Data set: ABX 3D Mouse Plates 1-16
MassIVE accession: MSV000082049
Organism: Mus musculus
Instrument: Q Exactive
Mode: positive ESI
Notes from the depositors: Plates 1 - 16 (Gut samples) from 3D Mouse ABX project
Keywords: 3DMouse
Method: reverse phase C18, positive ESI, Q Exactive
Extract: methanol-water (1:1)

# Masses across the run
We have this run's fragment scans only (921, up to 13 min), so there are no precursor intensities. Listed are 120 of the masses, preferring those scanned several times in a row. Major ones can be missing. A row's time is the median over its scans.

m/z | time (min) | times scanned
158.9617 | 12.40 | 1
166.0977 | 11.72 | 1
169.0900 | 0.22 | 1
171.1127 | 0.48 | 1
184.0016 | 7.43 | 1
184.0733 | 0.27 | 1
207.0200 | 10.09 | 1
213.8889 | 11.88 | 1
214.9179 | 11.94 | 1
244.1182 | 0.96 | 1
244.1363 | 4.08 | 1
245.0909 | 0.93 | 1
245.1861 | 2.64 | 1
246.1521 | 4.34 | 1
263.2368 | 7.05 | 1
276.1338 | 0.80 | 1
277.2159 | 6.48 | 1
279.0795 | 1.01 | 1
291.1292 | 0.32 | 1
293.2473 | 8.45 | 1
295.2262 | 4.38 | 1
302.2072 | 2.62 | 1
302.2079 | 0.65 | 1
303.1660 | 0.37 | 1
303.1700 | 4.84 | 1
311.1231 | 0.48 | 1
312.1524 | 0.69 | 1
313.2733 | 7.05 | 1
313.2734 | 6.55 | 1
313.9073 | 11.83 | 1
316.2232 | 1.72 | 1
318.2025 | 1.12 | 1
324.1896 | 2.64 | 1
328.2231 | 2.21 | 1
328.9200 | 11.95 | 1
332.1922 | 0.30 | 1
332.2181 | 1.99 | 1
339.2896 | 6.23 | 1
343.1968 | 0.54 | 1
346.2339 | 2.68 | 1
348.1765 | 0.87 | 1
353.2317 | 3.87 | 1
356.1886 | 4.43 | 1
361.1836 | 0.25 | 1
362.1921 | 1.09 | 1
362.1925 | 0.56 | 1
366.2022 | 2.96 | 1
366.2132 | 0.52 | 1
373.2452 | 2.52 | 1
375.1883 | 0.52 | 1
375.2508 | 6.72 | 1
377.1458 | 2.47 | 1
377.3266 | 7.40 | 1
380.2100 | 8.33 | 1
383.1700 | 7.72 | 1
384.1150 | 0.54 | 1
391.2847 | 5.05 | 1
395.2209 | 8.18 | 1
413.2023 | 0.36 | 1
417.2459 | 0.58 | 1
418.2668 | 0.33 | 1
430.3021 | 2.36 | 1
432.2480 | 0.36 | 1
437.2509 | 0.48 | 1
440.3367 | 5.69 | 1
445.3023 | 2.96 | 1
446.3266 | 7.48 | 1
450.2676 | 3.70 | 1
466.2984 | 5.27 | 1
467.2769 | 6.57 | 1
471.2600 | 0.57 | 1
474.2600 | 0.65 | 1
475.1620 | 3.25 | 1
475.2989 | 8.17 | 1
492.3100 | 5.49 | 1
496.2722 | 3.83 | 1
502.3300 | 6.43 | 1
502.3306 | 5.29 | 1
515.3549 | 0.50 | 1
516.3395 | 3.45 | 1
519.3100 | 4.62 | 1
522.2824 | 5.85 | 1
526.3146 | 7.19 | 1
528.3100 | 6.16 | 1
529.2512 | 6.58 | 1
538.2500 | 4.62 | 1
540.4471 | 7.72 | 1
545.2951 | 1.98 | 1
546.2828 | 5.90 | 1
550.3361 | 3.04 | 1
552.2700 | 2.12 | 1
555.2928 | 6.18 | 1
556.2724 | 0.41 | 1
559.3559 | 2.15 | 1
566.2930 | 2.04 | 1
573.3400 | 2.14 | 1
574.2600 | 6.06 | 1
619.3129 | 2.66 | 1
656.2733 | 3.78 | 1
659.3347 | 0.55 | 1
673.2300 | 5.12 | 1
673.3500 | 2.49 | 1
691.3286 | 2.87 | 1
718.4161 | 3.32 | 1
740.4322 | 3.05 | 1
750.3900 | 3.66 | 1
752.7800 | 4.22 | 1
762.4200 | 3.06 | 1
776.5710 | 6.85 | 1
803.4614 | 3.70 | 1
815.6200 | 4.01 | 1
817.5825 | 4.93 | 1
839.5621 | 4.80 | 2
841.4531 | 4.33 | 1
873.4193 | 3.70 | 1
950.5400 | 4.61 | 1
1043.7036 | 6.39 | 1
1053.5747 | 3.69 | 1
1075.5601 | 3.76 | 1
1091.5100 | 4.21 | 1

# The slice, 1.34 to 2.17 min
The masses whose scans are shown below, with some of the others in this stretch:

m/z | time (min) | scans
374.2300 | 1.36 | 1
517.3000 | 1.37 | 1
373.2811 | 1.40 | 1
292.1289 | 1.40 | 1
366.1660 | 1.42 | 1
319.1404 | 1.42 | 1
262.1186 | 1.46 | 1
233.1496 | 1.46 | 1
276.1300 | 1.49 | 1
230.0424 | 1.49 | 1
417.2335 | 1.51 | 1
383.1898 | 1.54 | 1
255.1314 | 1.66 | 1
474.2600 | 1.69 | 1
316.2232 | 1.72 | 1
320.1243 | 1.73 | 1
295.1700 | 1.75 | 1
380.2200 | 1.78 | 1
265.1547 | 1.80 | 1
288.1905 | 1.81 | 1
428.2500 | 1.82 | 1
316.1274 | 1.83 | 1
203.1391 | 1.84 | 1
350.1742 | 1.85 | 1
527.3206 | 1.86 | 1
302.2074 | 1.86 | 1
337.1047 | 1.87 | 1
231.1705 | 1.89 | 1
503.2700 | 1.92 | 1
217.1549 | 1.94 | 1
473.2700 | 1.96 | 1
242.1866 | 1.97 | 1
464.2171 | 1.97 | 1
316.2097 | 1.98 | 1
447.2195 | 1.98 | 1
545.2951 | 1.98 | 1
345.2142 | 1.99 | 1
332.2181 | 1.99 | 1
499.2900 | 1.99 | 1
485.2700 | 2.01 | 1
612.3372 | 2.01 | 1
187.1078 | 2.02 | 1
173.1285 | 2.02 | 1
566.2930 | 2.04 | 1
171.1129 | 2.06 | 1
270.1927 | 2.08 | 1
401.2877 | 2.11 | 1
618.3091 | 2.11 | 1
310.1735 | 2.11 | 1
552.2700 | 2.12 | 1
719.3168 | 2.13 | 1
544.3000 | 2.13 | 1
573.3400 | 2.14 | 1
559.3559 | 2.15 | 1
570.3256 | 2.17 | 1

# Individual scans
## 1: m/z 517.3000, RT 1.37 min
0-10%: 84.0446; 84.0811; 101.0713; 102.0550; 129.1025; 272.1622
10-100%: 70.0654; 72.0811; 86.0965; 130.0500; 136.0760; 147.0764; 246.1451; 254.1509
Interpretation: Best ion formula, uncertain: C22H41N6O8+. Estimated probability 0.73. Likely class: Carboxylic acids and derivatives.
Assigned peaks: 70.0654 = C4H8N+ | 72.0811 = C4H10N+ | 84.0446 = C4H6NO+ | 84.0811 = C5H10N+ | 86.0965 = C5H12N+ | 101.0713 = C4H9N2O+ | 102.0550 = C4H8NO2+ | 130.0500 = C5H8NO3+ | 136.0760 = C8H10NO+ | 147.0764 = C5H11N2O3+ | 246.1451 = C10H20N3O4+ | 254.1509 = C12H20N3O3+

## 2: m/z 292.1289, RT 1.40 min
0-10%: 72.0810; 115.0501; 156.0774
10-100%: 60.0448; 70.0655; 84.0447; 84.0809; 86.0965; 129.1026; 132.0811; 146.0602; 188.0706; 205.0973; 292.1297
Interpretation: Likely NC(CO)C(=O)NC(Cc1c[nH]c2ccccc12)C(=O)O or a close isomer (C14H17N3O4, [M+H]+). Estimated probability 0.73. Likely class: Carboxylic acids and derivatives.
Assigned peaks: 60.0448 = C2H6NO+ | 70.0655 = C4H8N+ | 72.0810 = C4H10N+ | 84.0447 = C4H6NO+ | 84.0809 = C5H10N+ | 86.0965 = C5H12N+ | 115.0501 = C4H7N2O2+ | 132.0811 = C9H10N+ | 146.0602 = C9H8NO+ | 156.0774 = C6H10N3O2+ | 188.0706 = C11H10NO2+ | 205.0973 = C11H13N2O2+ (C3H5NO2 lost) | 292.1297 = precursor

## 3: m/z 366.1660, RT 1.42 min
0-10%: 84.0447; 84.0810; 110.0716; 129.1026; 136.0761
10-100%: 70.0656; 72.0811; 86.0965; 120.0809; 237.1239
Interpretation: [M+H]+ of C17H23N3O6; a weak lead is Phe-Ala-Glu, CC(NC(=O)C(N)Cc1ccccc1)C(=O)NC(CCC(=O)O)C(=O)O or something close to it. Estimated probability 0.51.
Assigned peaks: 70.0656 = C4H8N+ | 72.0811 = C4H10N+ | 84.0447 = C4H6NO+ | 84.0810 = C5H10N+ | 86.0965 = C5H12N+ | 120.0809 = C8H10N+ | 136.0761 = C8H10NO+ | 237.1239 = C12H17N2O3+

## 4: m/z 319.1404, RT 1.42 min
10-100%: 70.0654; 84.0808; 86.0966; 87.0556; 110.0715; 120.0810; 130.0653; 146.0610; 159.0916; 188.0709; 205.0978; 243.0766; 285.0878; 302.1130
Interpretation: Likely Asn-Trp, NC(=O)CC(N)C(=O)NC(Cc1c[nH]c2ccccc12)C(=O)O or a close isomer (C15H18N4O4, [M+H]+). Estimated probability 0.73. Likely class: Carboxylic acids and derivatives.
Assigned peaks: 70.0654 = C4H8N+ | 84.0808 = C5H10N+ | 86.0966 = C5H12N+ | 87.0556 = C3H7N2O+ | 110.0715 = C5H8N3+ | 120.0810 = C8H10N+ | 130.0653 = C9H8N+ | 146.0610 = C9H8NO+ | 159.0916 = C10H11N2+ | 188.0709 = C11H10NO2+ | 205.0978 = C11H13N2O2+ | 243.0766 = C13H11N2O3+ (C2H8N2O lost) | 302.1130 = C15H16N3O4+ (NH3 lost)

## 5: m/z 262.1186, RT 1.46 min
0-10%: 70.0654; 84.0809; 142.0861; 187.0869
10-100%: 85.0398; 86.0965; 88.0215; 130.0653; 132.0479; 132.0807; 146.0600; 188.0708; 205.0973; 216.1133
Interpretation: [M+H]+ of C13H15N3O3; a weak lead is Glycyl-tryptophan, NCC(=O)NC(Cc1c[nH]c2ccccc12)C(=O)O or something close to it. Estimated probability 0.65. Likely class: Carboxylic acids and derivatives.
Assigned peaks: 70.0654 = C4H8N+ | 84.0809 = C5H10N+ | 85.0398 = C3H5N2O+ | 86.0965 = C5H12N+ | 130.0653 = C9H8N+ | 132.0807 = C9H10N+ | 142.0861 = C7H12NO2+ | 146.0600 = C9H8NO+ | 187.0869 = C11H11N2O+ (C2H5NO2 lost) | 188.0708 = C11H10NO2+ (C2H6N2O lost) | 205.0973 = C11H13N2O2+ (C2H3NO lost) | 216.1133 = C12H14N3O+ (CH2O2 lost)

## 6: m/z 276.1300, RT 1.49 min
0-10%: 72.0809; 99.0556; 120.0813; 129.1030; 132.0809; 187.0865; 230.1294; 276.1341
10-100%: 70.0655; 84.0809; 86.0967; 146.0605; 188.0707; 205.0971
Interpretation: Fragments with one fitting formula: 132.0809 C9H10N+, 84.0809 C5H10N+, 70.0655 C4H8N+. Formula: undetermined. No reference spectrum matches.

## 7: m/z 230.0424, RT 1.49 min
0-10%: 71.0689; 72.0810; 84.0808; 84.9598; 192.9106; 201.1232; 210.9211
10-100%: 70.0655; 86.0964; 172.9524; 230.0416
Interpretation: Probably not a sample metabolite as such: iron adduct ion, FeC9H18OS+. This scan alone may not settle the call. Estimated probability 0.72.

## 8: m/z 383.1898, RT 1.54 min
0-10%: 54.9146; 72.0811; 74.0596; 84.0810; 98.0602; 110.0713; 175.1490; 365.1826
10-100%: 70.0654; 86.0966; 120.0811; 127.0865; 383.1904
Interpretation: C15H28N4NaO6+; most likely C15H28N4O6 as [M+Na]+. No structure assigned. This ion alone may not settle the call. Estimated probability 0.72.
Assigned peaks: 70.0654 = C4H8N+ | 72.0811 = C4H10N+ | 74.0596 = C3H8NO+ | 84.0810 = C5H10N+ | 86.0966 = C5H12N+ | 98.0602 = C5H8NO+ | 110.0713 = C5H8N3+ | 120.0811 = C8H10N+ | 127.0865 = C6H11N2O+ | 175.1490 = C13H19+ | 383.1904 = precursor

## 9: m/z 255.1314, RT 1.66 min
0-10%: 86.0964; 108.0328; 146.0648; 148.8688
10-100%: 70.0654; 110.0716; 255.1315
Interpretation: C10H20N2NaO4+; most likely C10H20N2O4 as [M+Na]+. No structure assigned. Estimated probability 0.93. Likely class: Carboxylic acids and derivatives. This ion alone may not settle the call.
Assigned peaks: 70.0654 = C4H8N+ | 86.0964 = C5H12N+ | 108.0328 = C5H4N2O+• | 255.1315 = precursor

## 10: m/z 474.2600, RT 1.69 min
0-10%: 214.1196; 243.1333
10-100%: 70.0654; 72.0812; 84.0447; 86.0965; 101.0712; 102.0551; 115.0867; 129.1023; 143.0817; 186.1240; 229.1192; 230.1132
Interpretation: Fragments with one fitting formula: 143.0817 C6H11N2O2+, 115.0867 C5H11N2O+, 102.0551 C4H8NO2+, 101.0712 C4H9N2O+, 86.0965 C5H12N+, 84.0447 C4H6NO+, 72.0812 C4H10N+, 70.0654 C4H8N+. Formula candidates: C25H36N3O6+, score 0.42. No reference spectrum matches.

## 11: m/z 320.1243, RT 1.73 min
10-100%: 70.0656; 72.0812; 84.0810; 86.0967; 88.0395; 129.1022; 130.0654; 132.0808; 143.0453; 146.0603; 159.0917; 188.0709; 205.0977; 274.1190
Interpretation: Likely aspartyltryptophan, NC(CC(=O)O)C(=O)NC(Cc1c[nH]c2ccccc12)C(=O)O or a close isomer (C15H17N3O5, [M+H]+). Estimated probability 0.72. Likely class: Carboxylic acids and derivatives.
Assigned peaks: 70.0656 = C4H8N+ | 72.0812 = C4H10N+ | 84.0810 = C5H10N+ | 86.0967 = C5H12N+ | 88.0395 = C3H6NO2+ | 130.0654 = C9H8N+ | 132.0808 = C9H10N+ | 143.0453 = C5H7N2O3+ | 146.0603 = C9H8NO+ | 159.0917 = C10H11N2+ | 188.0709 = C11H10NO2+ | 205.0977 = C11H13N2O2+ | 274.1190 = C14H16N3O3+ (CH2O2 lost)

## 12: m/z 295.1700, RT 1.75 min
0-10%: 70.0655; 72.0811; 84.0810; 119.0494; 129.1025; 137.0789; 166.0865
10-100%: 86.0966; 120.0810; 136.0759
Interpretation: Fragments with one fitting formula: 120.0810 C8H10N+, 86.0966 C5H12N+, 84.0810 C5H10N+, 70.0655 C4H8N+. Formula: undetermined. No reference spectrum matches.

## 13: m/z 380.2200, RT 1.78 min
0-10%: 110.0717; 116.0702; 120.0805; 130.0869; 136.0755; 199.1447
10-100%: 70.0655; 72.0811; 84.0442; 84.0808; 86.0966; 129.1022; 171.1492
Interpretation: [M+H]+ of C19H29N3O5; a weak lead is Val-Val-Tyr, CC(C)C(N)C(=O)NC(C(=O)NC(Cc1ccc(O)cc1)C(=O)O)C(C)C or something close to it. Estimated probability 0.56. Likely class: Polypeptides.
Assigned peaks: 70.0655 = C4H8N+ | 72.0811 = C4H10N+ | 84.0442 = C4H6NO+ | 84.0808 = C5H10N+ | 86.0966 = C5H12N+ | 110.0717 = C5H8N3+ | 120.0805 = C8H10N+ | 130.0869 = C6H12NO2+ | 136.0755 = C8H10NO+ | 171.1492 = C9H19N2O+ | 199.1447 = C10H19N2O2+

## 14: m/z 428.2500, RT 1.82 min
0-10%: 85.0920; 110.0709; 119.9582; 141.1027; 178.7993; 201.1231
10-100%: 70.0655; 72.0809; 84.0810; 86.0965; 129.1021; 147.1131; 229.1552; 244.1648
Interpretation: Best ion formula, uncertain: C19H34N5O6+. This ion alone may not settle the call. Estimated probability 0.88.
Assigned peaks: 70.0655 = C4H8N+ | 72.0809 = C4H10N+ | 84.0810 = C5H10N+ | 86.0965 = C5H12N+ | 110.0709 = C5H8N3+ | 141.1027 = C7H13N2O+ | 147.1131 = C6H15N2O2+ | 201.1231 = C9H17N2O3+ | 229.1552 = C11H21N2O3+ | 244.1648 = C11H22N3O3+

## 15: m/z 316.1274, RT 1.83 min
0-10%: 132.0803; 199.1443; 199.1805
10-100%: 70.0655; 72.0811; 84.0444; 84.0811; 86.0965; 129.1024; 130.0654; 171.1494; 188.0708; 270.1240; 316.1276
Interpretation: Fragments with one fitting formula: 132.0803 C9H10N+, 130.0654 C9H8N+, 86.0965 C5H12N+, 84.0811 C5H10N+, 84.0444 C4H6NO+, 72.0811 C4H10N+, 70.0655 C4H8N+. Formula: undetermined. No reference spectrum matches.

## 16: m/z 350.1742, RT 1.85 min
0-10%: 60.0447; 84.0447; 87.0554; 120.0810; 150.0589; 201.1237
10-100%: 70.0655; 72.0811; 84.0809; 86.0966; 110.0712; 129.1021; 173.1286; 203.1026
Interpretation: C14H28N3O5S+; most likely C14H27N3O5S as [M+H]+. No structure assigned. Estimated probability 0.99. Likely class: Carboxylic acids and derivatives.
Assigned peaks: 60.0447 = C2H6NO+ | 70.0655 = C4H8N+ | 72.0811 = C4H10N+ | 84.0447 = C4H6NO+ | 84.0809 = C5H10N+ | 86.0966 = C5H12N+ | 87.0554 = C3H7N2O+ | 110.0712 = C5H8N3+ | 120.0810 = C8H10N+ | 150.0589 = C5H12NO2S+ | 173.1286 = C8H17N2O2+ | 201.1237 = C9H17N2O3+ | 203.1026 = C8H15N2O4+

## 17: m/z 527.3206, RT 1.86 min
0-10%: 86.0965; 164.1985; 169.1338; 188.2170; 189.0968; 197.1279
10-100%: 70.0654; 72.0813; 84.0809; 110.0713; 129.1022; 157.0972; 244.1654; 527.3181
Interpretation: Fragments with one fitting formula: 169.1338 C9H17N2O+, 157.0972 C7H13N2O2+, 110.0713 C5H8N3+, 86.0965 C5H12N+, 84.0809 C5H10N+, 72.0813 C4H10N+, 70.0654 C4H8N+. Formula: undetermined. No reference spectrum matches.

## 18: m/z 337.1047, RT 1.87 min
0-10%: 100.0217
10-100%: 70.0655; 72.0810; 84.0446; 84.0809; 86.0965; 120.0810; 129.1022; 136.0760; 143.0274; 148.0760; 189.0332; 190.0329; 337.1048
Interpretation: Fragments with one fitting formula: 136.0760 C8H10NO+, 120.0810 C8H10N+, 86.0965 C5H12N+, 84.0809 C5H10N+, 84.0446 C4H6NO+, 72.0810 C4H10N+, 70.0655 C4H8N+. Formula: undetermined. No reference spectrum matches.

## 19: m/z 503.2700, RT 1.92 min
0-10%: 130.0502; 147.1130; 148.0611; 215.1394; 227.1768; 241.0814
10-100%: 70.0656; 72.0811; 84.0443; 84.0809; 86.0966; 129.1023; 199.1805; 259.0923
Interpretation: Best ion formula, uncertain: C22H39N4O9+. Estimated probability 0.62.
Assigned peaks: 70.0656 = C4H8N+ | 72.0811 = C4H10N+ | 84.0443 = C4H6NO+ | 84.0809 = C5H10N+ | 86.0966 = C5H12N+ | 130.0502 = C5H8NO3+ | 147.1130 = C6H15N2O2+ | 148.0611 = C5H10NO4+ | 199.1805 = C11H23N2O+ | 215.1394 = C10H19N2O3+ | 241.0814 = C10H13N2O5+ | 259.0923 = C10H15N2O6+
Structure candidates for C22H38N4O9 [M+H]+, most likely first: CC(C)CC(N)C(=O)NC(CC(C)C)C(=O)NC(CCC(=O)O)C(=O)NC(CCC(=O)O)C(=O)O (in silico): 14% | none of these: 86%

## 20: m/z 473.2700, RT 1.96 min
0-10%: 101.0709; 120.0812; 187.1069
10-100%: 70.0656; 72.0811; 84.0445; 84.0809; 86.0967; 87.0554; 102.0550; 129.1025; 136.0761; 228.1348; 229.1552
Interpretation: C20H37N6O7+; most likely C20H36N6O7 as [M+H]+. No structure assigned. Estimated probability 0.88. Likely class: Polypeptides. This scan alone may not settle the call.
Assigned peaks: 70.0656 = C4H8N+ | 72.0811 = C4H10N+ | 84.0445 = C4H6NO+ | 84.0809 = C5H10N+ | 86.0967 = C5H12N+ | 87.0554 = C3H7N2O+ | 101.0709 = C4H9N2O+ | 102.0550 = C4H8NO2+ | 120.0812 = C8H10N+ | 136.0761 = C8H10NO+ | 228.1348 = C10H18N3O3+ | 229.1552 = C11H21N2O3+

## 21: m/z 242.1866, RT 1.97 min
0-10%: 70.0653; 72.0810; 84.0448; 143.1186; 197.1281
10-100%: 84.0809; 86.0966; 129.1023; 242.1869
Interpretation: [M+H-H2O]+ of C12H25N3O3; a weak lead is isoleucyl-lysine, CCC(C)C(N)C(=O)NC(CCCCN)C(=O)O or something close to it. Estimated probability 0.50. Likely class: Carboxylic acids and derivatives.
Assigned peaks: 70.0653 = C4H8N+ | 72.0810 = C4H10N+ | 84.0448 = C4H6NO+ | 84.0809 = C5H10N+ | 86.0966 = C5H12N+ | 143.1186 = C7H15N2O+ (C5H9NO lost) | 242.1869 = precursor
Structure candidates, most likely first: isoleucyl-lysine, CCC(C)C(N)C(=O)NC(CCCCN)C(=O)O as [M+H-H2O]+: 9% | 3-(4-aminobutyl)-6-(2-methylpropyl)piperazine-2,5-dione, CC(C)CC1NC(=O)C(CCCCN)NC1=O as [M+H]+: 8% | none of these: 83%

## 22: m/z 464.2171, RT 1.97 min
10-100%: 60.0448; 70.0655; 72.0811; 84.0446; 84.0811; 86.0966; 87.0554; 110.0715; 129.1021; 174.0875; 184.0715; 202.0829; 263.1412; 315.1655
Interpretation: C18H34N5O7S+; most likely C18H33N5O7S as [M+H]+. No structure assigned. Estimated probability 0.82.
Assigned peaks: 60.0448 = C2H6NO+ | 70.0655 = C4H8N+ | 72.0811 = C4H10N+ | 84.0446 = C4H6NO+ | 84.0811 = C5H10N+ | 86.0966 = C5H12N+ | 87.0554 = C3H7N2O+ | 110.0715 = C5H8N3+ | 174.0875 = C6H12N3O3+ | 184.0715 = C7H10N3O3+ | 202.0829 = C7H12N3O4+ | 315.1655 = C13H23N4O5+
Structure candidates for C18H33N5O7S [M+H]+, most likely first: CCC(C)C(NC(=O)C(CO)NC(=O)C(N)CC(N)=O)C(=O)NC(CCSC)C(=O)O (in silico): 10% | CSCCC(NC(=O)C(CC(C)C)NC(=O)C(CO)NC(=O)C(N)CC(N)=O)C(=O)O (in silico): 6% | none of these: 84%

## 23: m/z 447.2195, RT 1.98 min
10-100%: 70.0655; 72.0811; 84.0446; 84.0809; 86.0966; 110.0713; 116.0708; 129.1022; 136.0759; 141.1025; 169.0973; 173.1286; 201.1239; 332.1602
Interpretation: Best ion formula, uncertain: C20H32N4NaO6+. This ion alone may not settle the call. Estimated probability 0.74.
Assigned peaks: 70.0655 = C4H8N+ | 72.0811 = C4H10N+ | 84.0446 = C4H6NO+ | 84.0809 = C5H10N+ | 86.0966 = C5H12N+ | 110.0713 = C5H8N3+ | 116.0708 = C5H10NO2+ | 136.0759 = C8H10NO+ | 141.1025 = C7H13N2O+ | 169.0973 = C8H13N2O2+ | 173.1286 = C8H17N2O2+ | 201.1239 = C9H17N2O3+ | 332.1602 = C17H22N3O4+

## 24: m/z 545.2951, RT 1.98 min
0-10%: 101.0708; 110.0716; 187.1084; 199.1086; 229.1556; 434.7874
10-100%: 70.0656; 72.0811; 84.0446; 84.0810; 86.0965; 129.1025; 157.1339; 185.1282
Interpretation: Best ion formula, uncertain: C23H41N6O9+. This scan alone may not settle the call. Estimated probability 0.61.
Assigned peaks: 70.0656 = C4H8N+ | 72.0811 = C4H10N+ | 84.0446 = C4H6NO+ | 84.0810 = C5H10N+ | 86.0965 = C5H12N+ | 101.0708 = C4H9N2O+ | 110.0716 = C5H8N3+ | 157.1339 = C8H17N2O+ | 185.1282 = C9H17N2O2+ | 187.1084 = C8H15N2O3+ | 199.1086 = C9H15N2O3+ | 229.1556 = C11H21N2O3+

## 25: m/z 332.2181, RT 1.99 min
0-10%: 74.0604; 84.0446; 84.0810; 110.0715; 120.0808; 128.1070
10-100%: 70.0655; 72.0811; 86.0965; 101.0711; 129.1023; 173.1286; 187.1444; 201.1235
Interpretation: C15H30N3O5+; most likely C15H29N3O5 as [M+H]+. No structure assigned. Estimated probability 0.97.
Assigned peaks: 70.0655 = C4H8N+ | 72.0811 = C4H10N+ | 74.0604 = C3H8NO+ | 84.0446 = C4H6NO+ | 84.0810 = C5H10N+ | 86.0965 = C5H12N+ | 101.0711 = C4H9N2O+ | 110.0715 = C5H8N3+ | 120.0808 = C8H10N+ | 128.1070 = C7H14NO+ | 173.1286 = C8H17N2O2+ | 187.1444 = C9H19N2O2+ | 201.1235 = C9H17N2O3+
Structure candidates for C15H29N3O5 [M+H]+, most likely first: Thr-Val-Leu, CC(C)CC(NC(=O)C(NC(=O)C(N)C(C)O)C(C)C)C(=O)O: 20% | Thr-Val-Ile, CCC(C)C(NC(=O)C(NC(=O)C(N)C(C)O)C(C)C)C(=O)O: 14% | none of these: 66%

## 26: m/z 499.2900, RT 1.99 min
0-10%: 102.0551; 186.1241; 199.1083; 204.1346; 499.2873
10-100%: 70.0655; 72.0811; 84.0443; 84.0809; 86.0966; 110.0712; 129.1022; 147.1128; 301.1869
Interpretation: Fragments with one fitting formula: 147.1128 C6H15N2O2+, 110.0712 C5H8N3+, 102.0551 C4H8NO2+, 86.0966 C5H12N+, 84.0809 C5H10N+, 84.0443 C4H6NO+, 72.0811 C4H10N+, 70.0655 C4H8N+. Formula: undetermined. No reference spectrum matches.

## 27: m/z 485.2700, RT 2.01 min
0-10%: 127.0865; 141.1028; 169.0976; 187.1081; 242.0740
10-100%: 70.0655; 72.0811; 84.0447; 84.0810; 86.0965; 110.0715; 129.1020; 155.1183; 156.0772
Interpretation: C21H37N6O7+; most likely C21H36N6O7 as [M+H]+. No structure assigned. This scan alone may not settle the call. Estimated probability 0.71.
Assigned peaks: 70.0655 = C4H8N+ | 72.0811 = C4H10N+ | 84.0447 = C4H6NO+ | 84.0810 = C5H10N+ | 86.0965 = C5H12N+ | 110.0715 = C5H8N3+ | 127.0865 = C6H11N2O+ | 141.1028 = C7H13N2O+ | 155.1183 = C8H15N2O+ | 156.0772 = C6H10N3O2+ | 169.0976 = C8H13N2O2+ | 187.1081 = C8H15N2O3+

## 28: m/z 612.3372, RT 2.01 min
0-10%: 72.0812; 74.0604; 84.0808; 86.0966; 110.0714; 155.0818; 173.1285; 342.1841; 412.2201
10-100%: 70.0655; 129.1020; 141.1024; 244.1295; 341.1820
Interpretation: Best ion formula, uncertain: C27H46N7O9+. Estimated probability 0.85. Likely class: Polypeptides.
Assigned peaks: 70.0655 = C4H8N+ | 72.0812 = C4H10N+ | 74.0604 = C3H8NO+ | 84.0808 = C5H10N+ | 86.0966 = C5H12N+ | 110.0714 = C5H8N3+ | 141.1024 = C7H13N2O+ | 155.0818 = C7H11N2O2+ | 173.1285 = C8H17N2O2+ | 244.1295 = C10H18N3O4+ | 412.2201 = C18H30N5O6+

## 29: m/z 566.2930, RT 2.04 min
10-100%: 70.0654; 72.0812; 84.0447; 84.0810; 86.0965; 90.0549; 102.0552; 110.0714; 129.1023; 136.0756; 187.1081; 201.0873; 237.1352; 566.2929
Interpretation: C25H40N7O8+; most likely C25H39N7O8 as [M+H]+. No structure assigned. This scan alone may not settle the call. Estimated probability 0.76.
Assigned peaks: 70.0654 = C4H8N+ | 72.0812 = C4H10N+ | 84.0447 = C4H6NO+ | 84.0810 = C5H10N+ | 86.0965 = C5H12N+ | 90.0549 = C3H8NO2+ | 102.0552 = C4H8NO2+ | 110.0714 = C5H8N3+ | 136.0756 = C8H10NO+ | 187.1081 = C8H15N2O3+ | 201.0873 = C8H13N2O4+ | 237.1352 = C11H17N4O2+ | 566.2929 = precursor

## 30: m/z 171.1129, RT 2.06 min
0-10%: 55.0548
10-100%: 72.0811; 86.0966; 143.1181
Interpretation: Ion formula C8H15N2O2+; adduct and structure open. This scan alone may not settle the call. Estimated probability 0.98.
Assigned peaks: 72.0811 = C4H10N+ (C4H5NO2 lost) | 86.0966 = C5H12N+ (C3H3NO2 lost) | 143.1181 = C7H15N2O+ (CO lost)

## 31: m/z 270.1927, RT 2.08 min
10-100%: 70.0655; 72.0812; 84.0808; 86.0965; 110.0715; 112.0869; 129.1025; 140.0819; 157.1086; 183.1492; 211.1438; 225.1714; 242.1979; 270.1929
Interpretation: Best ion formula, uncertain: C12H24N5O2+. Estimated probability 0.82. Likely class: Carboxylic acids and derivatives.
Assigned peaks: 70.0655 = C4H8N+ | 72.0812 = C4H10N+ | 84.0808 = C5H10N+ | 86.0965 = C5H12N+ | 110.0715 = C5H8N3+ | 112.0869 = C5H10N3+ | 140.0819 = C6H10N3O+ | 157.1086 = C6H13N4O+ | 183.1492 = C10H19N2O+ (C2H5N3O lost) | 211.1438 = C11H19N2O2+ (CH5N3 lost) | 225.1714 = C11H21N4O+ (CH3NO lost) | 242.1979 = C11H24N5O+ (CO lost) | 270.1929 = precursor

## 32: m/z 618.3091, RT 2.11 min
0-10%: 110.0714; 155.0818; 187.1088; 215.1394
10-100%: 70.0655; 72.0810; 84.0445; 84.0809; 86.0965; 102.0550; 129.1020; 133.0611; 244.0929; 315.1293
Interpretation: C25H44N7O11+; most likely C25H43N7O11 as [M+H]+. No structure assigned. Estimated probability 0.88. Likely class: Carboxylic acids and derivatives.
Assigned peaks: 70.0655 = C4H8N+ | 72.0810 = C4H10N+ | 84.0445 = C4H6NO+ | 84.0809 = C5H10N+ | 86.0965 = C5H12N+ | 102.0550 = C4H8NO2+ | 110.0714 = C5H8N3+ | 133.0611 = C4H9N2O3+ | 155.0818 = C7H11N2O2+ | 187.1088 = C8H15N2O3+ | 215.1394 = C10H19N2O3+ | 244.0929 = C9H14N3O5+

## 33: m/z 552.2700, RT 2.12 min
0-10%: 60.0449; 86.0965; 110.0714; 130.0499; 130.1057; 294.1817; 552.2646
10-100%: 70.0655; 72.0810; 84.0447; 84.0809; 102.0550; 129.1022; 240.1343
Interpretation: Fragments with one fitting formula: 130.0499 C5H8NO3+, 110.0714 C5H8N3+, 102.0550 C4H8NO2+, 86.0965 C5H12N+, 84.0809 C5H10N+, 84.0447 C4H6NO+, 72.0810 C4H10N+, 70.0655 C4H8N+, 60.0449 C2H6NO+. Formula candidates: C30H38N3O7+, score 0.23. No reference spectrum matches.

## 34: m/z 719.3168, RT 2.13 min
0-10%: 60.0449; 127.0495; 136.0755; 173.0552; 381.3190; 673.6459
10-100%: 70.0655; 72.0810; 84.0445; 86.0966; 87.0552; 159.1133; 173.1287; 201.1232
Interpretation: Best ion formula, uncertain: C28H47N8O14+. Estimated probability 0.69.
Assigned peaks: 60.0449 = C2H6NO+ | 70.0655 = C4H8N+ | 72.0810 = C4H10N+ | 84.0445 = C4H6NO+ | 86.0966 = C5H12N+ | 87.0552 = C3H7N2O+ | 127.0495 = C5H7N2O2+ | 136.0755 = C8H10NO+ | 159.1133 = C7H15N2O2+ | 173.0552 = C6H9N2O4+ | 173.1287 = C8H17N2O2+ | 201.1232 = C9H17N2O3+ | 381.3190 = C16H41N6O4+

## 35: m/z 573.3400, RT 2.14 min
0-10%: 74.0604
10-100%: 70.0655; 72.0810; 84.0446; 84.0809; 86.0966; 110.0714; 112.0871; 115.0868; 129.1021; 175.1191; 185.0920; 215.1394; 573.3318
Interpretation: Fragments with one fitting formula: 115.0868 C5H11N2O+, 112.0871 C5H10N3+, 110.0714 C5H8N3+, 86.0966 C5H12N+, 84.0809 C5H10N+, 84.0446 C4H6NO+, 74.0604 C3H8NO+, 72.0810 C4H10N+, 70.0655 C4H8N+. Formula: undetermined. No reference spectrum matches.

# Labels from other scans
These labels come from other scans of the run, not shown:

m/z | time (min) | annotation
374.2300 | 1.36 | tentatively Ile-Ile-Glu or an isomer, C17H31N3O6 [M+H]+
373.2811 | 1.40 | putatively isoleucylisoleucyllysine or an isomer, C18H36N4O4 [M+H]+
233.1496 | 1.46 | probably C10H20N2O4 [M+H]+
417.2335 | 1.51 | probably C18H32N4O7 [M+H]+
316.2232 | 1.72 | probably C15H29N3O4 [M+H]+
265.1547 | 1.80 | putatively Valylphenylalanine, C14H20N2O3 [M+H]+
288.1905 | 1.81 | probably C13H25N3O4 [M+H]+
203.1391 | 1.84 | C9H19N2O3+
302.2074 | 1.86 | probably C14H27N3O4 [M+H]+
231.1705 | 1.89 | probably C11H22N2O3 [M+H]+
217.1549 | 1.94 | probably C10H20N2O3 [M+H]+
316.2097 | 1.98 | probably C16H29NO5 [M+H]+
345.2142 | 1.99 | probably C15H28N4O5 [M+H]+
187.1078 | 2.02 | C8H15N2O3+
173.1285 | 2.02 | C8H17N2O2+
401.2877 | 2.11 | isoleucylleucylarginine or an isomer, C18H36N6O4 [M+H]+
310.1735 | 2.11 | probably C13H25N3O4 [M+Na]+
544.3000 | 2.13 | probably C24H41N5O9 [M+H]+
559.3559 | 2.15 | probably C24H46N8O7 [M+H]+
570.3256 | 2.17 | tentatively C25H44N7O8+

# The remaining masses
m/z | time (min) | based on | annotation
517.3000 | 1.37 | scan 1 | tentatively C22H41N6O8+
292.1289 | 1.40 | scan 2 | likely NC(CO)C(=O)NC(Cc1c[nH]c2ccccc12)C(=O)O or an isomer, C14H17N3O4 [M+H]+
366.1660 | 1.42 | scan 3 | tentatively Phe-Ala-Glu or an isomer, C17H23N3O6 [M+H]+
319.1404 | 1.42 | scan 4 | likely Asn-Trp or an isomer, C15H18N4O4 [M+H]+
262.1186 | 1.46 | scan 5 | tentatively Glycyl-tryptophan or an isomer, C13H15N3O3 [M+H]+
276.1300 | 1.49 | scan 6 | unlabelled
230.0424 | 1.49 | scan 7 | probably an iron adduct ion
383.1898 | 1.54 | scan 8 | probably C15H28N4O6 [M+Na]+
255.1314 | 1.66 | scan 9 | probably C10H20N2O4 [M+Na]+
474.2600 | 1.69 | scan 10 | unlabelled
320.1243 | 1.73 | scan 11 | likely aspartyltryptophan or an isomer, C15H17N3O5 [M+H]+
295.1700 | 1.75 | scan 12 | unlabelled
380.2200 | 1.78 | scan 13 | tentatively Val-Val-Tyr or an isomer, C19H29N3O5 [M+H]+
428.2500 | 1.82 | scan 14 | tentatively C19H34N5O6+
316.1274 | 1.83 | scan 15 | unlabelled
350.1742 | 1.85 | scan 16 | probably C14H27N3O5S [M+H]+
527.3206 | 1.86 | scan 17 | unlabelled
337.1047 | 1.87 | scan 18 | unlabelled
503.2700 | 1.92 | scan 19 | tentatively C22H39N4O9+
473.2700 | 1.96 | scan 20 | probably C20H36N6O7 [M+H]+
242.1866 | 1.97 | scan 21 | tentatively isoleucyl-lysine or an isomer, C12H25N3O3 [M+H-H2O]+
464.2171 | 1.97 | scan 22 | probably C18H33N5O7S [M+H]+
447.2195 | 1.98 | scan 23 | tentatively C20H32N4NaO6+
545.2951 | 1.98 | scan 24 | tentatively C23H41N6O9+
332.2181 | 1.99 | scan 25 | probably C15H29N3O5 [M+H]+
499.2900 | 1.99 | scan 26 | unlabelled
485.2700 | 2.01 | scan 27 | probably C21H36N6O7 [M+H]+
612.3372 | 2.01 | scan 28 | tentatively C27H46N7O9+
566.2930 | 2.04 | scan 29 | probably C25H39N7O8 [M+H]+
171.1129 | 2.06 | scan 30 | probably C8H15N2O2+
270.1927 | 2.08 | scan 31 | tentatively C12H24N5O2+
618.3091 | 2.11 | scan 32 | probably C25H43N7O11 [M+H]+
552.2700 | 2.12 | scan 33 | unlabelled
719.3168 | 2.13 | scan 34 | tentatively C28H47N8O14+
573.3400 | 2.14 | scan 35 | unlabelled